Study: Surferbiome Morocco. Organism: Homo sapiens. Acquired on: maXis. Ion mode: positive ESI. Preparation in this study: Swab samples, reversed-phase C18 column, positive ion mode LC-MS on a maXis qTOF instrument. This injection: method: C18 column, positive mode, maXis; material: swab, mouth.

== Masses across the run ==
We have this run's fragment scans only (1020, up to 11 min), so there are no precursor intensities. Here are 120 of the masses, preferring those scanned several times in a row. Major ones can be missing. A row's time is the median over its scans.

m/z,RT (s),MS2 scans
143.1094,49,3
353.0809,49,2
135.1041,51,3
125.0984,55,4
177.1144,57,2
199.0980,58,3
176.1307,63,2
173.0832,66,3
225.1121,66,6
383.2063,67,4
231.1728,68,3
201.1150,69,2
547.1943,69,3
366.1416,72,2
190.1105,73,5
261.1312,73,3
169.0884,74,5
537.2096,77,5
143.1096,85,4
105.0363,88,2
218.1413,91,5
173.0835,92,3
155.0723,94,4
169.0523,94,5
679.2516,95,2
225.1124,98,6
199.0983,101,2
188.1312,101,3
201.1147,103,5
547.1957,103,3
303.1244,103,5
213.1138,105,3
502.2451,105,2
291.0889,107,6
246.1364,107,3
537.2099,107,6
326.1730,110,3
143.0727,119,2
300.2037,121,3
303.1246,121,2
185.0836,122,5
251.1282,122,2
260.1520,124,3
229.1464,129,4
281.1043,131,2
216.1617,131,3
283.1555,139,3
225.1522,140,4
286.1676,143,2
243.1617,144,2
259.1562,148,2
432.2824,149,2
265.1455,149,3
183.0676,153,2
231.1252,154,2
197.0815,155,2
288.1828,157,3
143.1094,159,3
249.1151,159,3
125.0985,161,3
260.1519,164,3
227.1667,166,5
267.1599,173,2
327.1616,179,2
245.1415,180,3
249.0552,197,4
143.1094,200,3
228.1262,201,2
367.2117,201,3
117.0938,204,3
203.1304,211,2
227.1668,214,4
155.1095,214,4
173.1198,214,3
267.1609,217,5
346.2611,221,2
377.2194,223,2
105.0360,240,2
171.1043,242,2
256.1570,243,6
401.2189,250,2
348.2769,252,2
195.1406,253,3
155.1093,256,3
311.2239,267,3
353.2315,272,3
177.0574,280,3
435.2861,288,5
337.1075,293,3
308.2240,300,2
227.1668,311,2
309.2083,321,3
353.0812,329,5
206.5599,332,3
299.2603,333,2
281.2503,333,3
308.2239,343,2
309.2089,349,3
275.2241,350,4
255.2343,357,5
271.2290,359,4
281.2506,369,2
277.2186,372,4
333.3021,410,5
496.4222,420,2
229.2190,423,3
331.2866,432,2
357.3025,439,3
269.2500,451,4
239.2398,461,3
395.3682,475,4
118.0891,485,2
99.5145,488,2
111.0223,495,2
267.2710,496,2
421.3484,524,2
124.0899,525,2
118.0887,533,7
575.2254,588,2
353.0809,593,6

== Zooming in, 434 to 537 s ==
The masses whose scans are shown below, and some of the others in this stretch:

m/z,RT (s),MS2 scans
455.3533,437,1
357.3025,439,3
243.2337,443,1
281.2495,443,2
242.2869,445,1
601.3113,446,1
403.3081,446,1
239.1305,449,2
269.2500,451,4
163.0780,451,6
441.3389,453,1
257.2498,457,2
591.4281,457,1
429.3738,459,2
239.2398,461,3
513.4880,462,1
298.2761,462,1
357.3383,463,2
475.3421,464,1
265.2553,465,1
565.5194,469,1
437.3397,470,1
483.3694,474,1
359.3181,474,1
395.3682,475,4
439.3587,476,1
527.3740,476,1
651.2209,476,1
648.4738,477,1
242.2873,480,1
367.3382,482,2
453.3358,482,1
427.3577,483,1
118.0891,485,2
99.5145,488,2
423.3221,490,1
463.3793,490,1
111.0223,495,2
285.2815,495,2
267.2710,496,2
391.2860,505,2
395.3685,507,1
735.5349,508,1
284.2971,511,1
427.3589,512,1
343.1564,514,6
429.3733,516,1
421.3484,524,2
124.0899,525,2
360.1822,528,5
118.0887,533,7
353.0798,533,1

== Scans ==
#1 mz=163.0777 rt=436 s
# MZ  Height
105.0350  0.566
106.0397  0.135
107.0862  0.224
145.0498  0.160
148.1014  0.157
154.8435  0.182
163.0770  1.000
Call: The ion is C10H11O2+. This scan alone may not settle the call. Confidence 0.95.
Fragment ions:
- 105.0350 C7H5O+
- 107.0862 C8H11+
- 163.0770 C10H11O2+ precursor
Structure candidates for C10H10O2 [M+H]+, most likely first:
- Benzoylacetone, CC(=O)CC(=O)c1ccccc1 (0.33)
- Allyl benzoate, C=CCOC(=O)c1ccccc1 (0.14)
- something else (0.53)

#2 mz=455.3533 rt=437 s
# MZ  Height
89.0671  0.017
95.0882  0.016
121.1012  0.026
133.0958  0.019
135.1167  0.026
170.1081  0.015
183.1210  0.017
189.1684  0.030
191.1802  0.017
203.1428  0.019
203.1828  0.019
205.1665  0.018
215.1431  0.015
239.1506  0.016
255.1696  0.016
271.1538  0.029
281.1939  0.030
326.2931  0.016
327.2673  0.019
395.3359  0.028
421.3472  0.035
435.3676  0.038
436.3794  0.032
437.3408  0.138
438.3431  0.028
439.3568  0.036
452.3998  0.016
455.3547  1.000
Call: Tentative composition C30H47O3+.

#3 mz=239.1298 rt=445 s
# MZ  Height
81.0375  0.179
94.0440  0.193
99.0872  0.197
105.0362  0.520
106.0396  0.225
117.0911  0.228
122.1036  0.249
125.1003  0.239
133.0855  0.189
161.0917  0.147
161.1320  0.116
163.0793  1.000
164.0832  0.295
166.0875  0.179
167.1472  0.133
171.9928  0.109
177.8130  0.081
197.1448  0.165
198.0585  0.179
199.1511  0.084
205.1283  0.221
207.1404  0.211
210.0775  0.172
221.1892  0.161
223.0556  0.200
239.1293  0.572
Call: Tentative composition C13H19O4+. Much of the strong signal is not assigned to this ion.

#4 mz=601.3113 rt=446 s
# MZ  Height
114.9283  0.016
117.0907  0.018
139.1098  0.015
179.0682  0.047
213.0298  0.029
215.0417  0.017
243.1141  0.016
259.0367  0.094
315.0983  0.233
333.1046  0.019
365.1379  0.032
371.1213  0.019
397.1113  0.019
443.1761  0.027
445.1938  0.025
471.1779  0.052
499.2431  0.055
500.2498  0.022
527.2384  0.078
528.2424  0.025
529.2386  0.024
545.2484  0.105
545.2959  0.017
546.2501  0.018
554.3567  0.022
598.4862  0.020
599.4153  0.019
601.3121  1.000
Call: Ion C28H51NaO10P+, likely [M+Na]+ of C28H51O10P; structure open. Confidence 0.80.
Fragment ions:
- 117.0907 C6H13O2+
- 139.1098 C7H16NaO+
- 179.0682 C8H12NaO3+
- 213.0298 C7H11NaO4P+
- 471.1779 C20H33NaO9P+
- 499.2431 C23H41NaO8P+
- 527.2384 C24H41NaO9P+
- 545.2484 C24H43NaO10P+
- 545.2959 C27H46O9P+
- 601.3121 C28H51NaO10P+ precursor

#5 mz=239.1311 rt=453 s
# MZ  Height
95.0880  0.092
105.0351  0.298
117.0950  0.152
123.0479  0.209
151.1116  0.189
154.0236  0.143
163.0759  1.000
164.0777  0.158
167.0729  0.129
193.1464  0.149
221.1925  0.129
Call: Ion C13H19O4+, likely [M+H]+ of C13H18O4; structure open. Confidence 0.94. Likely class: Benzene and substituted derivatives.
Fragment ions:
- 95.0880 C7H11+
- 105.0351 C7H5O+
- 151.1116 C10H15O+
- 163.0759 C10H11O2+
- 167.0729 C9H11O3+

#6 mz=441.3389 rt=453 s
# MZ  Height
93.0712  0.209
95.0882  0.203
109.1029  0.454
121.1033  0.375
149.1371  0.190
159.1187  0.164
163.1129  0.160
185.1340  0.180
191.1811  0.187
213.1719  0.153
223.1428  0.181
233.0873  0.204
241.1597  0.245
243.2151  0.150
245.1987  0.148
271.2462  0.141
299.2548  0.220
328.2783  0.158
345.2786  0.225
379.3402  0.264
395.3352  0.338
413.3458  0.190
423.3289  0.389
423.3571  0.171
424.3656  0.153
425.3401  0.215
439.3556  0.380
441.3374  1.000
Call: The ion is C29H45O3+. Confidence 0.91.
Fragment ions:
- 93.0712 C7H9+
- 109.1029 C8H13+
- 121.1033 C9H13+
- 159.1187 C12H15+
- 163.1129 C11H15O+
- 185.1340 C14H17+
- 191.1811 C14H23+
- 241.1597 C17H21O+
- 243.2151 C18H27+
- 271.2462 C20H31+
- 345.2786 C23H37O2+
- 379.3402 C28H43+
- 395.3352 C28H43O+
- 413.3458 C28H45O2+
- 423.3289 C29H43O2+
- 441.3374 C29H45O3+ precursor

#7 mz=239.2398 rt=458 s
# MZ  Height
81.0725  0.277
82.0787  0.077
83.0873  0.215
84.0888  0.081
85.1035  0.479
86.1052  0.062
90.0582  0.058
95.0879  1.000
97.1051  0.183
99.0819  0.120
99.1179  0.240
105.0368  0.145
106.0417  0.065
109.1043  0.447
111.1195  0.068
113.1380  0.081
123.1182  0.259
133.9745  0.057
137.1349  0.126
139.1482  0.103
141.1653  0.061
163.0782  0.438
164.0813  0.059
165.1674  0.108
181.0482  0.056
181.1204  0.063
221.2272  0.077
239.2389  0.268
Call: The ion is C16H31O+. Confidence 1.00. Likely class: Fatty Acyls.
Fragment ions:
- 83.0873 C6H11+
- 85.1035 C6H13+
- 95.0879 C7H11+
- 99.0819 C6H11O+
- 99.1179 C7H15+
- 111.1195 C8H15+
- 123.1182 C9H15+
- 137.1349 C10H17+
- 139.1482 C10H19+
- 141.1653 C10H21+
- 221.2272 C16H29+
- 239.2389 C16H31O+ precursor

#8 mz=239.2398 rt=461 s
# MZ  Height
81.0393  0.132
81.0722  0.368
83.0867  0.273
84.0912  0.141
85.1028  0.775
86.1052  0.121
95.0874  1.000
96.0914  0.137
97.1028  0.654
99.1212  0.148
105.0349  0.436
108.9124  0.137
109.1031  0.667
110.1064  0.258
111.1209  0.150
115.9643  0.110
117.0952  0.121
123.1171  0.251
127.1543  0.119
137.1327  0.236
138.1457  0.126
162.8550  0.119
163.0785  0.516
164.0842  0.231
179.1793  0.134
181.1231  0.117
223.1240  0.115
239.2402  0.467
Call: The ion is C16H31O+. Confidence 1.00. Likely class: Fatty Acyls.
Fragment ions:
- 81.0722 C6H9+
- 83.0867 C6H11+
- 85.1028 C6H13+
- 95.0874 C7H11+
- 97.1028 C7H13+
- 109.1031 C8H13+
- 123.1171 C9H15+
- 137.1327 C10H17+
- 179.1793 C13H23+
- 239.2402 C16H31O+ precursor

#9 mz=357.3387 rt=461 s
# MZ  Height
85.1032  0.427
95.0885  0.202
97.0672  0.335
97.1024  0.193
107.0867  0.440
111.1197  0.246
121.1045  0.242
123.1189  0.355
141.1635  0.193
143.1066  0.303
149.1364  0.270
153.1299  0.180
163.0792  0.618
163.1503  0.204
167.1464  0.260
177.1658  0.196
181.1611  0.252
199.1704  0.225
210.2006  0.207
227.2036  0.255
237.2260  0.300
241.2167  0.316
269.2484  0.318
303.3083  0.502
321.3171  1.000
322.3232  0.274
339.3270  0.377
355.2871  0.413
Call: The ion is C22H45O3+. Confidence 0.93. Likely class: Fatty Acyls.
Fragment ions:
- 85.1032 C6H13+
- 97.0672 C6H9O+
- 97.1024 C7H13+
- 107.0867 C8H11+
- 123.1189 C9H15+
- 141.1635 C10H21+
- 143.1066 C8H15O2+
- 153.1299 C10H17O+
- 163.1503 C12H19+
- 177.1658 C13H21+
- 181.1611 C12H21O+
- 199.1704 C12H23O2+
- 227.2036 C14H27O2+
- 241.2167 C15H29O2+
- 269.2484 C17H33O2+
- 303.3083 C22H39+
- 321.3171 C22H41O+
- 339.3270 C22H43O2+
Structure candidates for C22H44O3 [M+H]+, most likely first:
- 9-hydroxydocosanoic acid, CCCCCCCCCCCCCC(O)CCCCCCCC(=O)O (0.10)
- 14-hydroxydocosanoic acid, CCCCCCCCC(O)CCCCCCCCCCCCC(=O)O (0.03)
- something else (0.87)

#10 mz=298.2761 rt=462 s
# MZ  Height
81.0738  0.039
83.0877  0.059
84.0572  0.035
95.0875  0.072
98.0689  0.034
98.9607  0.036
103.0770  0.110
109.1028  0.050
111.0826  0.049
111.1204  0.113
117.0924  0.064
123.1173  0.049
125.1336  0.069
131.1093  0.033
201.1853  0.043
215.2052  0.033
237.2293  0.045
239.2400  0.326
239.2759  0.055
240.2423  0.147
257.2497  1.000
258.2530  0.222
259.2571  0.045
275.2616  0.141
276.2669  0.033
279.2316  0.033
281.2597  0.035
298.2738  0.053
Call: The ion is C18H36NO2+. Confidence 0.95.
Fragment ions:
- 83.0877 C6H11+
- 95.0875 C7H11+
- 103.0770 C5H11O2+
- 109.1028 C8H13+
- 111.0826 C7H11O+
- 117.0924 C6H13O2+
- 123.1173 C9H15+
- 125.1336 C9H17+
- 201.1853 C12H25O2+
- 239.2400 C16H31O+
- 239.2759 C17H35+
- 257.2497 C16H33O2+
- 298.2738 C18H36NO2+ precursor

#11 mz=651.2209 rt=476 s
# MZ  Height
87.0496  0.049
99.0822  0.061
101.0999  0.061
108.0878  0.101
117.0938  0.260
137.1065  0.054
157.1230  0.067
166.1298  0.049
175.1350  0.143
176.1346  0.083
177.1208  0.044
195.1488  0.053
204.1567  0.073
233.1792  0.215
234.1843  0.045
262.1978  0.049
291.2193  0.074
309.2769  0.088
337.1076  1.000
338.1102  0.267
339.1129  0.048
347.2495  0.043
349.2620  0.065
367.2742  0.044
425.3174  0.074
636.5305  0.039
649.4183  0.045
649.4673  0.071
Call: The ion is C36H36NaO10+. Confidence 0.96.
Fragment ions:
- 99.0822 C6H11O+
- 157.1230 C9H17O2+
- 175.1350 C9H19O3+
- 233.1792 C12H25O4+

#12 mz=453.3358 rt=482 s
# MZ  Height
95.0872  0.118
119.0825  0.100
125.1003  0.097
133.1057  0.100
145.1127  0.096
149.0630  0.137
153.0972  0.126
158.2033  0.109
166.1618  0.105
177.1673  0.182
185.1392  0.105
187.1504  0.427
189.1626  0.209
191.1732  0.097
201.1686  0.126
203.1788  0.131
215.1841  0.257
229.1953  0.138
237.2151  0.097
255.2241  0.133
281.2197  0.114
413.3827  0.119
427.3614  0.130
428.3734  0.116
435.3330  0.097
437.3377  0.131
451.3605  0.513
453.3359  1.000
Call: Tentative composition C28H46NaO3+. Another ion of the same compound would help confirm this.

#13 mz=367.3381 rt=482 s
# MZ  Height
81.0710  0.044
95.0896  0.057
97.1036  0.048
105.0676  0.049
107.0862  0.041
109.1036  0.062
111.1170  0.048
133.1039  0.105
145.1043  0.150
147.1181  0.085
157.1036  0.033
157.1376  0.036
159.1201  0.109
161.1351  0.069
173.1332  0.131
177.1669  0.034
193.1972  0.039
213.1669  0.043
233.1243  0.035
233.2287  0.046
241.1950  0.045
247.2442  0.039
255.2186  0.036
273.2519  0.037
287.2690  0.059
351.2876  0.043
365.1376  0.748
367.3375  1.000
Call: Tentative composition C27H43+.

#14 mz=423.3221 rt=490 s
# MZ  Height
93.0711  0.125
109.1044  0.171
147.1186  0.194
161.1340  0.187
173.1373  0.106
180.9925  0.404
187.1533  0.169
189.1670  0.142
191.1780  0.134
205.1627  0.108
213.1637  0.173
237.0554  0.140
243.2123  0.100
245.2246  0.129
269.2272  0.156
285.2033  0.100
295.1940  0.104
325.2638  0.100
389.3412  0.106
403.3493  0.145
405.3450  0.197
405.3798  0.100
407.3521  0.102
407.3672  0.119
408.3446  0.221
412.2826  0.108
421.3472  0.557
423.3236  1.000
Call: Tentative composition C27H44NaO2+. Another ion of the same compound would help confirm this.

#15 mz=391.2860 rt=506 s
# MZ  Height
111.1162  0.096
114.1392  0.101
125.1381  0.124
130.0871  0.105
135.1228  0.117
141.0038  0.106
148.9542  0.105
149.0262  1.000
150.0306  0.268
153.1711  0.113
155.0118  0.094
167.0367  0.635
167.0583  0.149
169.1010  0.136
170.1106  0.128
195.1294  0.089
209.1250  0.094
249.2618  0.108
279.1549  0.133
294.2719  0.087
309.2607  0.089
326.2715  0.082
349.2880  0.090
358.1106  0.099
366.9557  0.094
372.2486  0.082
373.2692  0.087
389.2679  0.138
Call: Ion C24H39O4+, likely [M+H]+ of C24H38O4; structure open. Confidence 0.74. Likely class: Benzene and substituted derivatives.
Fragment ions:
- 111.1162 C8H15+
- 149.0262 C8H5O3+
- 167.0367 C8H7O4+
- 169.1010 C13H13+
- 249.2618 C18H33+
- 309.2607 C23H33+

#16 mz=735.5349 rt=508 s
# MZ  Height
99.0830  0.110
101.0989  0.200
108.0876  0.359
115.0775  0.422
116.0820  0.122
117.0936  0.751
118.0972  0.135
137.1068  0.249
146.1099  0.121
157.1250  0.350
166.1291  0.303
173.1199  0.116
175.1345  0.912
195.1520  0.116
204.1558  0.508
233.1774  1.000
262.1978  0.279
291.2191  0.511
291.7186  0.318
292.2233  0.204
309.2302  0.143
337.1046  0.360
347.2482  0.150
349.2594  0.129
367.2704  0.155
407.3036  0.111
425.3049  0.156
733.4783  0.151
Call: Low-mass fragments fit 157.1250 C9H17O2+, 117.0936 C6H13O2+, 99.0830 C6H11O+. Formula: undetermined. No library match.

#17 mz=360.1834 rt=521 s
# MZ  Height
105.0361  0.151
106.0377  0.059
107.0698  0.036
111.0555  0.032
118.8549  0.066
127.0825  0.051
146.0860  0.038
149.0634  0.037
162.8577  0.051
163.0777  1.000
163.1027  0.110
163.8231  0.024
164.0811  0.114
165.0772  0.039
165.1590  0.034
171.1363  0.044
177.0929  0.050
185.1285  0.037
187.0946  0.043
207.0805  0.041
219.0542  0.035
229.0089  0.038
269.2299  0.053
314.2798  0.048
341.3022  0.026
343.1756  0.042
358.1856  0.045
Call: The ion is C20H26NO5+. This scan alone may not settle the call. Confidence 0.90.
Fragment ions:
- 163.0777 C10H11O2+
- 177.0929 C11H13O2+

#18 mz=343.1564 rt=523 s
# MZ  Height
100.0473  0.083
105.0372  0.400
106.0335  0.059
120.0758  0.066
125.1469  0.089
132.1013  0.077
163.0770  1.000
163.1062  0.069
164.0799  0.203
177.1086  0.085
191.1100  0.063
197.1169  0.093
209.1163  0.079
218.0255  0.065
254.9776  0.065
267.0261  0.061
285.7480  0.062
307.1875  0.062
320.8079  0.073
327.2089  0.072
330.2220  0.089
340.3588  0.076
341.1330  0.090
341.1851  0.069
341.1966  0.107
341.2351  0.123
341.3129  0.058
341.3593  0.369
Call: Tentatively Di(propylene glycol) dibenzoate, CC(COCC(C)OC(=O)c1ccccc1)OC(=O)c1ccccc1 (C20H22O5, [M+H]+). Much of the strong signal is not assigned to this ion.

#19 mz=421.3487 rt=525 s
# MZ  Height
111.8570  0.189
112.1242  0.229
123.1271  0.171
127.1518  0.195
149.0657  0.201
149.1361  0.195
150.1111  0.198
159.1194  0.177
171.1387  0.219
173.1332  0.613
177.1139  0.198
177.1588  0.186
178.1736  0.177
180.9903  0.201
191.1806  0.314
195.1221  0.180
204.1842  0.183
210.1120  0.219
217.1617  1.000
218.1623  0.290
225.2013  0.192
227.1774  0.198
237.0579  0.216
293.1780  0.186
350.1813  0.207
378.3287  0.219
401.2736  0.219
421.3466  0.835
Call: Tentative composition C30H45O+. This scan alone may not settle the call. Much of the strong signal is not assigned to this ion.

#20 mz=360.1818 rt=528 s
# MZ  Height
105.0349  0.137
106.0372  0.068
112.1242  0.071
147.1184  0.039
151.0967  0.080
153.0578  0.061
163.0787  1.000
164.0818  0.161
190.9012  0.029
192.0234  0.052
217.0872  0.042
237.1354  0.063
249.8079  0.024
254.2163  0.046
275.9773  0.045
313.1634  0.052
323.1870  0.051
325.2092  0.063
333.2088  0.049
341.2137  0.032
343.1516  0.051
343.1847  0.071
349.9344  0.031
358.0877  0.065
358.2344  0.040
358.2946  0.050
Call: Tentative composition C20H26NO5+. Much of the strong signal is not assigned to this ion.

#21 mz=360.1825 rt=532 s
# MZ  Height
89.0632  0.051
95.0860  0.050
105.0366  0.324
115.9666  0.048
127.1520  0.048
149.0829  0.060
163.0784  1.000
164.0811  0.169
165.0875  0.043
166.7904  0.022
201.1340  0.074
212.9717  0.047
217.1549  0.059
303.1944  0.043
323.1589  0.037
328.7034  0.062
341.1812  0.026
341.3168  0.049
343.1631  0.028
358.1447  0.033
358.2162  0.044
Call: Tentative composition C20H26NO5+. This scan alone may not settle the call. Confidence 0.88.
Fragment ions:
- 95.0860 C7H11+
- 149.0829 C6H13O4+
- 163.0784 C10H11O2+

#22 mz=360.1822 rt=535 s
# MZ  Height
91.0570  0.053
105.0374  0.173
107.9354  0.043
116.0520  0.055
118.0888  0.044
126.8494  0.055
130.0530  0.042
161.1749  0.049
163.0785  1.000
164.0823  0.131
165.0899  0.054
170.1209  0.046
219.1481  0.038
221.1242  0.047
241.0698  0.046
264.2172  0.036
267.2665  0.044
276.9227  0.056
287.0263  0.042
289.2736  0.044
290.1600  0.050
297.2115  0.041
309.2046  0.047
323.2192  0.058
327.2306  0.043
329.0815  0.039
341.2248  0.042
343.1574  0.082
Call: Tentative composition C20H26NO5+. Confidence 0.81.
Fragment ions:
- 116.0520 C8H6N+
- 118.0888 C5H12NO2+
- 163.0785 C10H11O2+
- 343.1574 C20H23O5+

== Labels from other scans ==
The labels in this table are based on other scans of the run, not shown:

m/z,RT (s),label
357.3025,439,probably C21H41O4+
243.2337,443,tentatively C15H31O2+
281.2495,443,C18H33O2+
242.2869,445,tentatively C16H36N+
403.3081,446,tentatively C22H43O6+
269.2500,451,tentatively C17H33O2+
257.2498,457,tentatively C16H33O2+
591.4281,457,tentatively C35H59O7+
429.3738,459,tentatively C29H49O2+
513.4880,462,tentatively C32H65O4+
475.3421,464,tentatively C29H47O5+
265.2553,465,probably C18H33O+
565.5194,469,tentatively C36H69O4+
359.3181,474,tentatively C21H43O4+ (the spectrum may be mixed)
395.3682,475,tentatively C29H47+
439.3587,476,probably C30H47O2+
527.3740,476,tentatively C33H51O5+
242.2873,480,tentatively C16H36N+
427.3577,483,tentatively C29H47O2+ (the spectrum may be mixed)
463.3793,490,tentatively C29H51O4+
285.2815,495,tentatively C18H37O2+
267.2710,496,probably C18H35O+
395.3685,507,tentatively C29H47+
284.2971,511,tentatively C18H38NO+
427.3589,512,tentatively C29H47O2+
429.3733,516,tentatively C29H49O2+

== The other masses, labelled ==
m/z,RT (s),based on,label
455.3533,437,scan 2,tentatively C30H47O3+
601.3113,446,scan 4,probably C28H51O10P [M+Na]+
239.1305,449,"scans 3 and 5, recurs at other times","probably C13H18O4 [M+H]+ (perhaps background, or a peak's tail)"
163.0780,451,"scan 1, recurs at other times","probably C10H11O2+ (perhaps background, or a peak's tail)"
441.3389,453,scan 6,C29H45O3+
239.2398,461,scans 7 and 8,C16H31O+
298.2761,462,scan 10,C18H36NO2+
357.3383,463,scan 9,C22H45O3+
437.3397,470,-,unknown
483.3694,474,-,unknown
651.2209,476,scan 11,C36H36NaO10+
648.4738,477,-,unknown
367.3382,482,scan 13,tentatively C27H43+
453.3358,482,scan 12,tentatively C28H46NaO3+
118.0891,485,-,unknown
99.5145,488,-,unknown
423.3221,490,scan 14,tentatively C27H44NaO2+
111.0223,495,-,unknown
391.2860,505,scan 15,probably C24H38O4 [M+H]+
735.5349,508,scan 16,unknown
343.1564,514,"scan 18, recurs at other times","tentatively Di(propylene glycol) dibenzoate, C20H22O5 [M+H]+ (the spectrum may be mixed), usually a lab contaminant (perhaps background, or a peak's tail)"
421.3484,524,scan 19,tentatively C30H45O+ (the spectrum may be mixed)
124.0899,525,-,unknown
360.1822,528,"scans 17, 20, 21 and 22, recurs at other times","probably C20H26NO5+ (perhaps background, or a peak's tail)"
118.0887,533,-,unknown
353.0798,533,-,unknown